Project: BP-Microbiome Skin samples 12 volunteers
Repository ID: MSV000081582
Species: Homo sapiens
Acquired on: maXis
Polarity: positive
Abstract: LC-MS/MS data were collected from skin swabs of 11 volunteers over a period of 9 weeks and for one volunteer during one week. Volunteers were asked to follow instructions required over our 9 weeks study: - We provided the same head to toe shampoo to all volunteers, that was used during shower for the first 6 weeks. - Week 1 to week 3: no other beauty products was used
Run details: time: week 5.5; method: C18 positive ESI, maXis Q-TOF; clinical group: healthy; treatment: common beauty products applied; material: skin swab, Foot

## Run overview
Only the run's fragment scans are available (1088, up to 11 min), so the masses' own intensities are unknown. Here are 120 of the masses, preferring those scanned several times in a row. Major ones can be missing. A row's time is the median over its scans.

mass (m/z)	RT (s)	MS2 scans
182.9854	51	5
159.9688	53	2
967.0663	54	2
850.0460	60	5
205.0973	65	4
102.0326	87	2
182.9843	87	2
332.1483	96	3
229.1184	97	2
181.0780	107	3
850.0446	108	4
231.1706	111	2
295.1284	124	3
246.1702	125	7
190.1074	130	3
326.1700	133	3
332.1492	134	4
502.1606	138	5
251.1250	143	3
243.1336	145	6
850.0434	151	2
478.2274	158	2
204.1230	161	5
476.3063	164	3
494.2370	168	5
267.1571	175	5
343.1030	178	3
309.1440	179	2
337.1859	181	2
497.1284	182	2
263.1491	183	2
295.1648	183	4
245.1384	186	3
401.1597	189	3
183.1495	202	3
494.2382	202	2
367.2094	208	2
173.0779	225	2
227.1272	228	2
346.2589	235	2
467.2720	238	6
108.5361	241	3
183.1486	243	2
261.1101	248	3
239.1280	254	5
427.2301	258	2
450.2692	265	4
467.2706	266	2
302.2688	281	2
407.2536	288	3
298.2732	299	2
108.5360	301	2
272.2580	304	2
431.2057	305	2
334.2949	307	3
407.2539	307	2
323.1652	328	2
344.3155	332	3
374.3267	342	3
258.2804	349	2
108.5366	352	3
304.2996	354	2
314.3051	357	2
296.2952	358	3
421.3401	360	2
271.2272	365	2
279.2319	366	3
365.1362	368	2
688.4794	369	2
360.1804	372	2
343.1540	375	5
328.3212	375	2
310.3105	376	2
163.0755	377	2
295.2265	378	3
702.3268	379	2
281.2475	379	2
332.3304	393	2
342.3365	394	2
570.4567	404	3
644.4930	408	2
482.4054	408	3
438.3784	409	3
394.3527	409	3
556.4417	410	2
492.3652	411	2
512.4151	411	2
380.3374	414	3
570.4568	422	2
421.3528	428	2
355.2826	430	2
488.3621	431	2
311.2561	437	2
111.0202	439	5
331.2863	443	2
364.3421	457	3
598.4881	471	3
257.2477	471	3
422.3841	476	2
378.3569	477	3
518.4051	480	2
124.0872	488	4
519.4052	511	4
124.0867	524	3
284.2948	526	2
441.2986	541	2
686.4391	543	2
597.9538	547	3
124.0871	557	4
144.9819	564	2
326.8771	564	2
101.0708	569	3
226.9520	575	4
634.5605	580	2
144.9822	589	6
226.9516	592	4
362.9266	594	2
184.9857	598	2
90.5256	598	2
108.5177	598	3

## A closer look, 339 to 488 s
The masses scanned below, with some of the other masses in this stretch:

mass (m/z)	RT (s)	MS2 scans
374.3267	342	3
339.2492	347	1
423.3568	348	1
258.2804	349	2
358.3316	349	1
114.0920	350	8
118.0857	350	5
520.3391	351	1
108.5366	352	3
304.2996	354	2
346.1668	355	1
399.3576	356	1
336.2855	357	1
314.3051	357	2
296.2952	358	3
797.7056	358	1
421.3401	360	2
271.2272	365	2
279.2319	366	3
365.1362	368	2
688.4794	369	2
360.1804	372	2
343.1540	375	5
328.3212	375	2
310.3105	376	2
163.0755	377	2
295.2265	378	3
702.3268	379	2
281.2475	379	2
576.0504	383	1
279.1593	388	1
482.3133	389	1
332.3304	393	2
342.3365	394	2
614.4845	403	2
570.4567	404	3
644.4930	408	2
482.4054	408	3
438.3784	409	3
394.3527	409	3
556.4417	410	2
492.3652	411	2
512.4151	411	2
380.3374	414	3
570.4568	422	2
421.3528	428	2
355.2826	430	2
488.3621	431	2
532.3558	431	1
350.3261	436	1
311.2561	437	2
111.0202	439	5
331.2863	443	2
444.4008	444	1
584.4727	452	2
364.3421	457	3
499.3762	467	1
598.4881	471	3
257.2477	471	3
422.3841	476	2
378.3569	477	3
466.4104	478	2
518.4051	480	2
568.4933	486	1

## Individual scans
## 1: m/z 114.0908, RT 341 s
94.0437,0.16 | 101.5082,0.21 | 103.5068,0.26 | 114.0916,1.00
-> The ion is C6H12NO+. A better scan would help confirm this.

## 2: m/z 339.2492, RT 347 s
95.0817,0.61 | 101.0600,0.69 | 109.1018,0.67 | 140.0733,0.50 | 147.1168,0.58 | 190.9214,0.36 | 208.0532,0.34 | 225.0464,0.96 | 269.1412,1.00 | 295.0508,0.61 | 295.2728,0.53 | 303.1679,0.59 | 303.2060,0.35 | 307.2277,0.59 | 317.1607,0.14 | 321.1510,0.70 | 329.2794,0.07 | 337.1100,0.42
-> Small ions: 147.1168 C11H15+, 109.1018 C8H13+.

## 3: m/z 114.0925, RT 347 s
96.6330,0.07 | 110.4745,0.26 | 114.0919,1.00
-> The ion is C6H12NO+. A better scan would help confirm this.

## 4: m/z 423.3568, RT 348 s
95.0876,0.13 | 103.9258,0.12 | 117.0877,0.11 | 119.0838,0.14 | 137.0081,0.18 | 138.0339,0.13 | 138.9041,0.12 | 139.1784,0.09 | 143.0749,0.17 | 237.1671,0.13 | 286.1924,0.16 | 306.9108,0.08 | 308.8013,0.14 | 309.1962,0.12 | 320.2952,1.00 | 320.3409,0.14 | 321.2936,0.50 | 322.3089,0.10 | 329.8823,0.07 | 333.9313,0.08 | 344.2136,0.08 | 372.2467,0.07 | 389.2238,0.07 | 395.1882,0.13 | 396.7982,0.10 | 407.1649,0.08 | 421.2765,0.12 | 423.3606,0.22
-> The ion is C25H47N2O3+. A better scan would help confirm this. Much of the strong signal is not assigned to this ion.

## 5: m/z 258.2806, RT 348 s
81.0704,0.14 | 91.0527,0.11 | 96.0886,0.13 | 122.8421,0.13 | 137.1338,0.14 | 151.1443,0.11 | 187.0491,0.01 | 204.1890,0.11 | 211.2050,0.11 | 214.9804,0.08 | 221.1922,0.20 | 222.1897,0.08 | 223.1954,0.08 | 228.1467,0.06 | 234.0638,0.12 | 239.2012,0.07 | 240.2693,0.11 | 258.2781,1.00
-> Ion formula probably C16H36NO+. A better scan would help confirm this.

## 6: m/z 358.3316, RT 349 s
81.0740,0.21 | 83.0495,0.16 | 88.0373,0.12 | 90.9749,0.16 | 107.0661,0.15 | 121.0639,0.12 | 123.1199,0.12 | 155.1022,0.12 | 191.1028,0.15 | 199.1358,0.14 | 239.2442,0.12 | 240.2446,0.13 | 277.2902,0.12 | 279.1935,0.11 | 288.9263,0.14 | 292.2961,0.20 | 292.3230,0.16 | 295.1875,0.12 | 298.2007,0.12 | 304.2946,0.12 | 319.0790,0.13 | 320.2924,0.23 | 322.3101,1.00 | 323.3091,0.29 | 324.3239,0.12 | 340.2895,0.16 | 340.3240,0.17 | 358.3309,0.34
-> Ion formula probably C21H44NO3+.

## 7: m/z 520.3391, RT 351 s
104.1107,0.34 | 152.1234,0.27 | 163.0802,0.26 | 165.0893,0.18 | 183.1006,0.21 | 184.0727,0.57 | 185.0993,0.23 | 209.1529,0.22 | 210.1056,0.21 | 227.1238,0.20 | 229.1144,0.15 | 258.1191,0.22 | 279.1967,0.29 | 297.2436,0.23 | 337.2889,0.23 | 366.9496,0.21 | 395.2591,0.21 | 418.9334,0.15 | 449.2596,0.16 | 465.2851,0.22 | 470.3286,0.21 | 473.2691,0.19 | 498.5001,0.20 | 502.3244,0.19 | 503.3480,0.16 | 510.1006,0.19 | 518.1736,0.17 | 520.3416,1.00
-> Ion formula probably C26H51NO7P+.

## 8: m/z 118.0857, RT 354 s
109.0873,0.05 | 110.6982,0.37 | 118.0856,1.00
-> Ion formula probably C5H12NO2+. A better scan would help confirm this.

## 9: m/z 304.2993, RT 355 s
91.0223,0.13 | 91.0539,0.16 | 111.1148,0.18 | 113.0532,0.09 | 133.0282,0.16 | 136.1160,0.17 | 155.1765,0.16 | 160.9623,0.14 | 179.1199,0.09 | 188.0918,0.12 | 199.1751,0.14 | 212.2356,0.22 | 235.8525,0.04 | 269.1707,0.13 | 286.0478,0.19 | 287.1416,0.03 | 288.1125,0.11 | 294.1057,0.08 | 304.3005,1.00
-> Ion formula probably C21H38N+.

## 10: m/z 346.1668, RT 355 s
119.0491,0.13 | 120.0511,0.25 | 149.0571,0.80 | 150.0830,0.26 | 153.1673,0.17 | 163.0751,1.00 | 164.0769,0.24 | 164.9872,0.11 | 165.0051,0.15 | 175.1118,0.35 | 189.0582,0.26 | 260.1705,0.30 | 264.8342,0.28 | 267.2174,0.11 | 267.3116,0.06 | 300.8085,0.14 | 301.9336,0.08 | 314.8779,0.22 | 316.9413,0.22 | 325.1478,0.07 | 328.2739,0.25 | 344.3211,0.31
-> Ion formula probably C19H24NO5+. A better scan would help confirm this. Much of the strong signal is not assigned to this ion.

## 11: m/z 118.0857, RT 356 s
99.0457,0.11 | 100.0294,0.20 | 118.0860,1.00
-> The ion is C5H12NO2+.

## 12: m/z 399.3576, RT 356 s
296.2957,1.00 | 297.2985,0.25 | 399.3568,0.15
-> Likely pendecamaine, CCCCCCCCCCCCCCCC(=O)NCCC[N+](C)(C)CC(=O)[O-] or a close isomer (C23H46N2O3, [M+H]+). Estimated probability 0.80.
Annotated peaks: 399.3568 C23H47N2O3+ precursor; 296.2957 C19H38NO+ loss of C4H9NO2

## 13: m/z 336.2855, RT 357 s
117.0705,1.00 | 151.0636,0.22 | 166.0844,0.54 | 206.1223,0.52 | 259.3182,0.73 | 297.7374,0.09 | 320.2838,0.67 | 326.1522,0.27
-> The ion is C19H39NNaO2+. This ion alone may not settle the call.

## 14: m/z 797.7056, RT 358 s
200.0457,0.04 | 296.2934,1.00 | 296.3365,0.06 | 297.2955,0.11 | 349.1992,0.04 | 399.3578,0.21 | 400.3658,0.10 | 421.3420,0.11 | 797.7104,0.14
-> Elutes with scan 12, and together they fit one molecule, C23H46N2O3, as [M+H]+ there and [2M+H]+ here. [2M+H]+ of C23H46N2O3; a weak lead is pendecamaine, CCCCCCCCCCCCCCCC(=O)NCCC[N+](C)(C)CC(=O)[O-] or something close to it. This ion alone may not settle the call. Estimated probability 0.68.
Annotated peaks: 797.7104 C46H93N4O6+ precursor; 421.3420 C25H45N2O3+; 399.3578 C23H47N2O3+; 296.2934 C19H38NO+

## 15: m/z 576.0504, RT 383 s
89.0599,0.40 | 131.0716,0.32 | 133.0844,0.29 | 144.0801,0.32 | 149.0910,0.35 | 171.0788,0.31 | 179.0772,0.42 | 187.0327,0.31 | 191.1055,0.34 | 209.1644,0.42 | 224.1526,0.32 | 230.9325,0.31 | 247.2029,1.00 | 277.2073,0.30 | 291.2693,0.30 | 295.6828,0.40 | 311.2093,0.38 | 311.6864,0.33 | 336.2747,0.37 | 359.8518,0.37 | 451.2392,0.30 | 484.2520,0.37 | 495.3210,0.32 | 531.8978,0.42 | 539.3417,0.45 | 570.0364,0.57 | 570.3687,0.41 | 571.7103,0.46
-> Small ions: 149.0910 C5H13N2O3+, 89.0599 C4H9O2+. Often a marker: 89.0599 (polyethylene glycol unit); isomers are possible.

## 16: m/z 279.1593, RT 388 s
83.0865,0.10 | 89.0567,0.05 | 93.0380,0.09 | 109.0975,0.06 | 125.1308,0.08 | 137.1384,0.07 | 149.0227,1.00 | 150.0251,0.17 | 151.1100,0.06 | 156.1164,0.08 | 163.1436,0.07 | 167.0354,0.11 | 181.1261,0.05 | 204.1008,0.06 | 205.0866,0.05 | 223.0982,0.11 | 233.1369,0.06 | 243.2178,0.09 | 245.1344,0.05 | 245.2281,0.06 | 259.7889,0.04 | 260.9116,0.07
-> C16H23O4+; most likely C16H22O4 as [M+H]+. No structure assigned. Estimated probability 0.94. Class: Benzene and substituted derivatives.
Annotated peaks: 223.0982 C12H15O4+ loss of C4H8; 205.0866 C12H13O3+ loss of C4H10O; 149.0227 C8H5O3+ loss of C8H18O; 83.0865 C6H11+ loss of C10H12O4
Possible structures for C16H22O4 [M+H]+ (probability): Dibutyl phthalate, CCCCOC(=O)c1ccccc1C(=O)OCCCC, p=0.06; Diisobutyl phthalate, CC(C)COC(=O)c1ccccc1C(=O)OCC(C)C, p=0.04; Dibutyl terephthalate, CCCCOC(=O)c1ccc(C(=O)OCCCC)cc1, p=0.04; something else, p=0.86

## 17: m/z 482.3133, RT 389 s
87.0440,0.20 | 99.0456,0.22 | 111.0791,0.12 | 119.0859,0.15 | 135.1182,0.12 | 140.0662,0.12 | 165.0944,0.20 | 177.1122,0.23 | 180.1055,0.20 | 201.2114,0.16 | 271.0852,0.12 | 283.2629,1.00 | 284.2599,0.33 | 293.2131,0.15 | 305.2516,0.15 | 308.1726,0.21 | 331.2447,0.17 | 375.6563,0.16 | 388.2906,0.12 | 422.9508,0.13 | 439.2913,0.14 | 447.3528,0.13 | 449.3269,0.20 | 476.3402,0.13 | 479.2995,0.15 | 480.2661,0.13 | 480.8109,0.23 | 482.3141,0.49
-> Small ions: 119.0859 C9H11+, 87.0440 C4H7O2+.

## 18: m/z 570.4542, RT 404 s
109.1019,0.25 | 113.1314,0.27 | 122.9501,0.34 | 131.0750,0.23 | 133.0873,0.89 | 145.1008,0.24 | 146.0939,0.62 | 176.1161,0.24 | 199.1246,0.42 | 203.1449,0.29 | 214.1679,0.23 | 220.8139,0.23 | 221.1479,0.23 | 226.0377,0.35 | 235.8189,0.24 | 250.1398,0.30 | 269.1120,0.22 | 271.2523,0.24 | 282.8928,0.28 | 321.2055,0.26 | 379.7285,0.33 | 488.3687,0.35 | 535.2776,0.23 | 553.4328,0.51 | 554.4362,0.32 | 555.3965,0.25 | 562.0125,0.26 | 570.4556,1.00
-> Small ions: 113.1314 C8H17+, 109.1019 C8H13+.

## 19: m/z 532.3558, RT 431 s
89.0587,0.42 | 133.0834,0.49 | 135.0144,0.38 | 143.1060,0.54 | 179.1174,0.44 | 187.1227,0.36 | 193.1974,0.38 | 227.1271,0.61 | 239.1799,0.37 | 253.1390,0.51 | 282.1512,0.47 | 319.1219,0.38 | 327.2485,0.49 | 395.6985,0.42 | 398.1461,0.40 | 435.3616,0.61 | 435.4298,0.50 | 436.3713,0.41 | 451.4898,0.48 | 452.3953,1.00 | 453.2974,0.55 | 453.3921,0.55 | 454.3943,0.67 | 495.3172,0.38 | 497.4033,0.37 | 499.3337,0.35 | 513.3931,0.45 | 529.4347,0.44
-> Ion formula probably C24H54NO9S+. A better scan would help confirm this.

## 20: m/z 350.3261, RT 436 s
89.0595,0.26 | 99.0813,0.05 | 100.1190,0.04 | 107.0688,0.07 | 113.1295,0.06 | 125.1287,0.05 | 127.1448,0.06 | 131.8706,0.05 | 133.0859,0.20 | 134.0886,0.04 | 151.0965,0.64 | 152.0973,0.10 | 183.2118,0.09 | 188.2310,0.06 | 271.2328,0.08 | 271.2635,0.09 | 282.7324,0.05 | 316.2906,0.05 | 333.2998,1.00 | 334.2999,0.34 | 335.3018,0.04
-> C19H44NO4+; most likely C19H40O4 as [M+NH4]+. No structure assigned. Estimated probability 0.90. Class: Organooxygen compounds.
Annotated peaks: 333.2998 C19H41O4+ loss of NH3; 271.2635 C17H35O2+; 183.2118 C13H27+; 151.0965 C6H15O4+ loss of C13H29N; 107.0688 C4H11O3+; 99.0813 C6H11O+
Possible structures for C19H40O4 [M+NH4]+ (probability): 2-[2-(2-tridecoxyethoxy)ethoxy]ethanol, CCCCCCCCCCCCCOCCOCCOCCO, p=0.50; something else, p=0.50

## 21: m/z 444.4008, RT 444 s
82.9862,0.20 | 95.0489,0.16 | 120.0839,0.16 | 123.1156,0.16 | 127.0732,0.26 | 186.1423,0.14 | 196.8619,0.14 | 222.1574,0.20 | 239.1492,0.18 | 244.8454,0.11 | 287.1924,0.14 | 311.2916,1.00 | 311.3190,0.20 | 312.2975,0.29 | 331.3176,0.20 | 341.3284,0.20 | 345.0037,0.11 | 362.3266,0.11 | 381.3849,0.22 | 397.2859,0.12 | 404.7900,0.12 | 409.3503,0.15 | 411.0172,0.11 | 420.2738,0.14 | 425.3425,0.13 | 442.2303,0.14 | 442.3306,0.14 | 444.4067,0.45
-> Candidate ion formulas, none certain: C26H54NO4+ 0.09.

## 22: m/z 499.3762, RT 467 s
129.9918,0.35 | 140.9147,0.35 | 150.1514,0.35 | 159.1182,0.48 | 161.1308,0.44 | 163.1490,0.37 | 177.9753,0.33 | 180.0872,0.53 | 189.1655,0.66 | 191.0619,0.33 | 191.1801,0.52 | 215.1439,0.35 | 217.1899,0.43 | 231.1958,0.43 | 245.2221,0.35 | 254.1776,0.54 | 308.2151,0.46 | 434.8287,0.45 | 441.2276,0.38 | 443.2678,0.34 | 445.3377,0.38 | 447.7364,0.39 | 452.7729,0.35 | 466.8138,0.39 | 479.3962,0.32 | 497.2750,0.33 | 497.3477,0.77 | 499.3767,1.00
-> Ion formula probably C32H51O4+. A better scan would help confirm this. Much of the strong signal is not assigned to this ion.

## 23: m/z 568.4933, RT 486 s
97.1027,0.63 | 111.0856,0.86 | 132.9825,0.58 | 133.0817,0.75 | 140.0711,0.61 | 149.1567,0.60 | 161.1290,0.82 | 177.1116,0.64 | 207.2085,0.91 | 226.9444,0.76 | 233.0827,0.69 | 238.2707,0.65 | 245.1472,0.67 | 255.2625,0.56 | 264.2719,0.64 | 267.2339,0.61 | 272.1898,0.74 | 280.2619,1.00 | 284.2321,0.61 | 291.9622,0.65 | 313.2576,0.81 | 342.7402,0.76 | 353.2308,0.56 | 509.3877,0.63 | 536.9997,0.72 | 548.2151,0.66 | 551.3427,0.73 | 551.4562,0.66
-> The ion is C34H66NO5+. This ion alone may not settle the call. Much of the strong signal is not assigned to this ion.

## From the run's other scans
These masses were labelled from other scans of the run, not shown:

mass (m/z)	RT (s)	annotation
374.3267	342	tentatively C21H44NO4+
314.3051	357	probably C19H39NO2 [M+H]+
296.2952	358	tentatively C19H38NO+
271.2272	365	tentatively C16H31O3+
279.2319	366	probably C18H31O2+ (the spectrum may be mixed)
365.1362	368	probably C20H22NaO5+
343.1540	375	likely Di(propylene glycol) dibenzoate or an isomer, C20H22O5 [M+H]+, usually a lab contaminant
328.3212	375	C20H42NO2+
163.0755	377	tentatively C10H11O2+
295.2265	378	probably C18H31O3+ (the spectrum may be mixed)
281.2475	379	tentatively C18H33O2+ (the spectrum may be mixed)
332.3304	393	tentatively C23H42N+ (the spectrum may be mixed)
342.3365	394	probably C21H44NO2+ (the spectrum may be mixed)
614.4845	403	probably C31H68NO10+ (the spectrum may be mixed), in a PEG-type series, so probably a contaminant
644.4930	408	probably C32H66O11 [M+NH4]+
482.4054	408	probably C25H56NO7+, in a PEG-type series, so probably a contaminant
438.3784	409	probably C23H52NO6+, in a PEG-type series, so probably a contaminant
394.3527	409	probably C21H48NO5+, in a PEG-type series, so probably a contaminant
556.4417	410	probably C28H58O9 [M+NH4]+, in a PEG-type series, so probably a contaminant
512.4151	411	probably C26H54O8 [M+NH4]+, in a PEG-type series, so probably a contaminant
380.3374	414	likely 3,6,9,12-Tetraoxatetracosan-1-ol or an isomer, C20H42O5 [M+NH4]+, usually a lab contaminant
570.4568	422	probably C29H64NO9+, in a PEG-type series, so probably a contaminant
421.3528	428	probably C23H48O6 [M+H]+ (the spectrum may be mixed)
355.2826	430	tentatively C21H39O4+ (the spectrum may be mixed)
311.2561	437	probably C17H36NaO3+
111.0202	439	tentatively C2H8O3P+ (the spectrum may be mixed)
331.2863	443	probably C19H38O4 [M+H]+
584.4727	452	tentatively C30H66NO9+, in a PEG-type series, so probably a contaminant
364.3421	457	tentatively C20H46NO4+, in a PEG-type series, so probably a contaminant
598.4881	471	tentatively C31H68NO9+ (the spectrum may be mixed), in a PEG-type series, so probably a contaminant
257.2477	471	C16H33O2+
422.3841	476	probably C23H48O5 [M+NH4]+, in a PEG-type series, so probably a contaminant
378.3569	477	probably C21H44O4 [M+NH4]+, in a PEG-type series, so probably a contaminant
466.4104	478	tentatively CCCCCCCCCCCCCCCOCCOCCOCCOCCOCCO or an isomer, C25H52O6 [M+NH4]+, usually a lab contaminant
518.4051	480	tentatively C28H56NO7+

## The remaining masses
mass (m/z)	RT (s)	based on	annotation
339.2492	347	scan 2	unassigned
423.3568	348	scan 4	probably C25H47N2O3+ (the spectrum may be mixed)
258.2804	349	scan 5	tentatively C16H36NO+
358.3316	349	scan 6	tentatively C21H44NO3+
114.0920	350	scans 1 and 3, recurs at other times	probably C6H12NO+ (perhaps background, or a peak's tail)
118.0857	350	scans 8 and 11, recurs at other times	tentatively C5H12NO2+ (perhaps background, or a peak's tail)
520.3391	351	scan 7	tentatively C26H51NO7P+
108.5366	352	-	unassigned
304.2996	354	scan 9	tentatively C21H38N+
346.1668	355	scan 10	tentatively C19H24NO5+ (the spectrum may be mixed)
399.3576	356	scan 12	likely pendecamaine or an isomer, C23H46N2O3 [M+H]+, usually a lab contaminant
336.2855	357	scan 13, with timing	probably [M+Na]+ of the molecule that gives 314.3051 (C19H39NO2)
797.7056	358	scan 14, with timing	probably [2M+H]+ of the molecule that gives 399.3576 (likely pendecamaine or an isomer), usually a lab contaminant
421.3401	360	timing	probably [M+Na]+ of the molecule that gives 399.3576 (likely pendecamaine or an isomer), usually a lab contaminant
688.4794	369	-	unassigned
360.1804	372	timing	probably [M+NH4]+ of the molecule that gives 343.1540 (likely Di(propylene glycol) dibenzoate or an isomer), usually a lab contaminant
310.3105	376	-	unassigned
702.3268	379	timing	probably [2M+NH4]+ of the molecule that gives 343.1540 (likely Di(propylene glycol) dibenzoate or an isomer), usually a lab contaminant
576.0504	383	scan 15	unassigned
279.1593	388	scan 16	probably C16H22O4 [M+H]+
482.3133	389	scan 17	unassigned
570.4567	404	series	likely a PEG-type polymer or detergent, one of a series 44.026 Da apart in neutral mass
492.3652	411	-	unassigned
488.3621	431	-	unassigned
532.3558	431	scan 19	tentatively C24H54NO9S+
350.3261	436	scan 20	probably C19H40O4 [M+NH4]+
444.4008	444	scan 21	unassigned
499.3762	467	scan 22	tentatively C32H51O4+ (the spectrum may be mixed)
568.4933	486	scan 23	probably C34H66NO5+ (the spectrum may be mixed)

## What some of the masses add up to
- At 356 s, 3 masses probably come from one molecule, likely pendecamaine or an isomer (C23H46N2O3), usually a lab contaminant: 399.3576 [M+H]+, 421.3401 [M+Na]+ and 797.7056 [2M+H]+.
- At 357 s, 2 masses probably come from one molecule, C19H39NO2: 314.3051 [M+H]+ and 336.2855 [M+Na]+.
- At 375 s, 3 masses probably come from one molecule, likely Di(propylene glycol) dibenzoate or an isomer (C20H22O5), usually a lab contaminant: 343.1540 [M+H]+, 360.1804 [M+NH4]+ and 702.3268 [2M+NH4]+.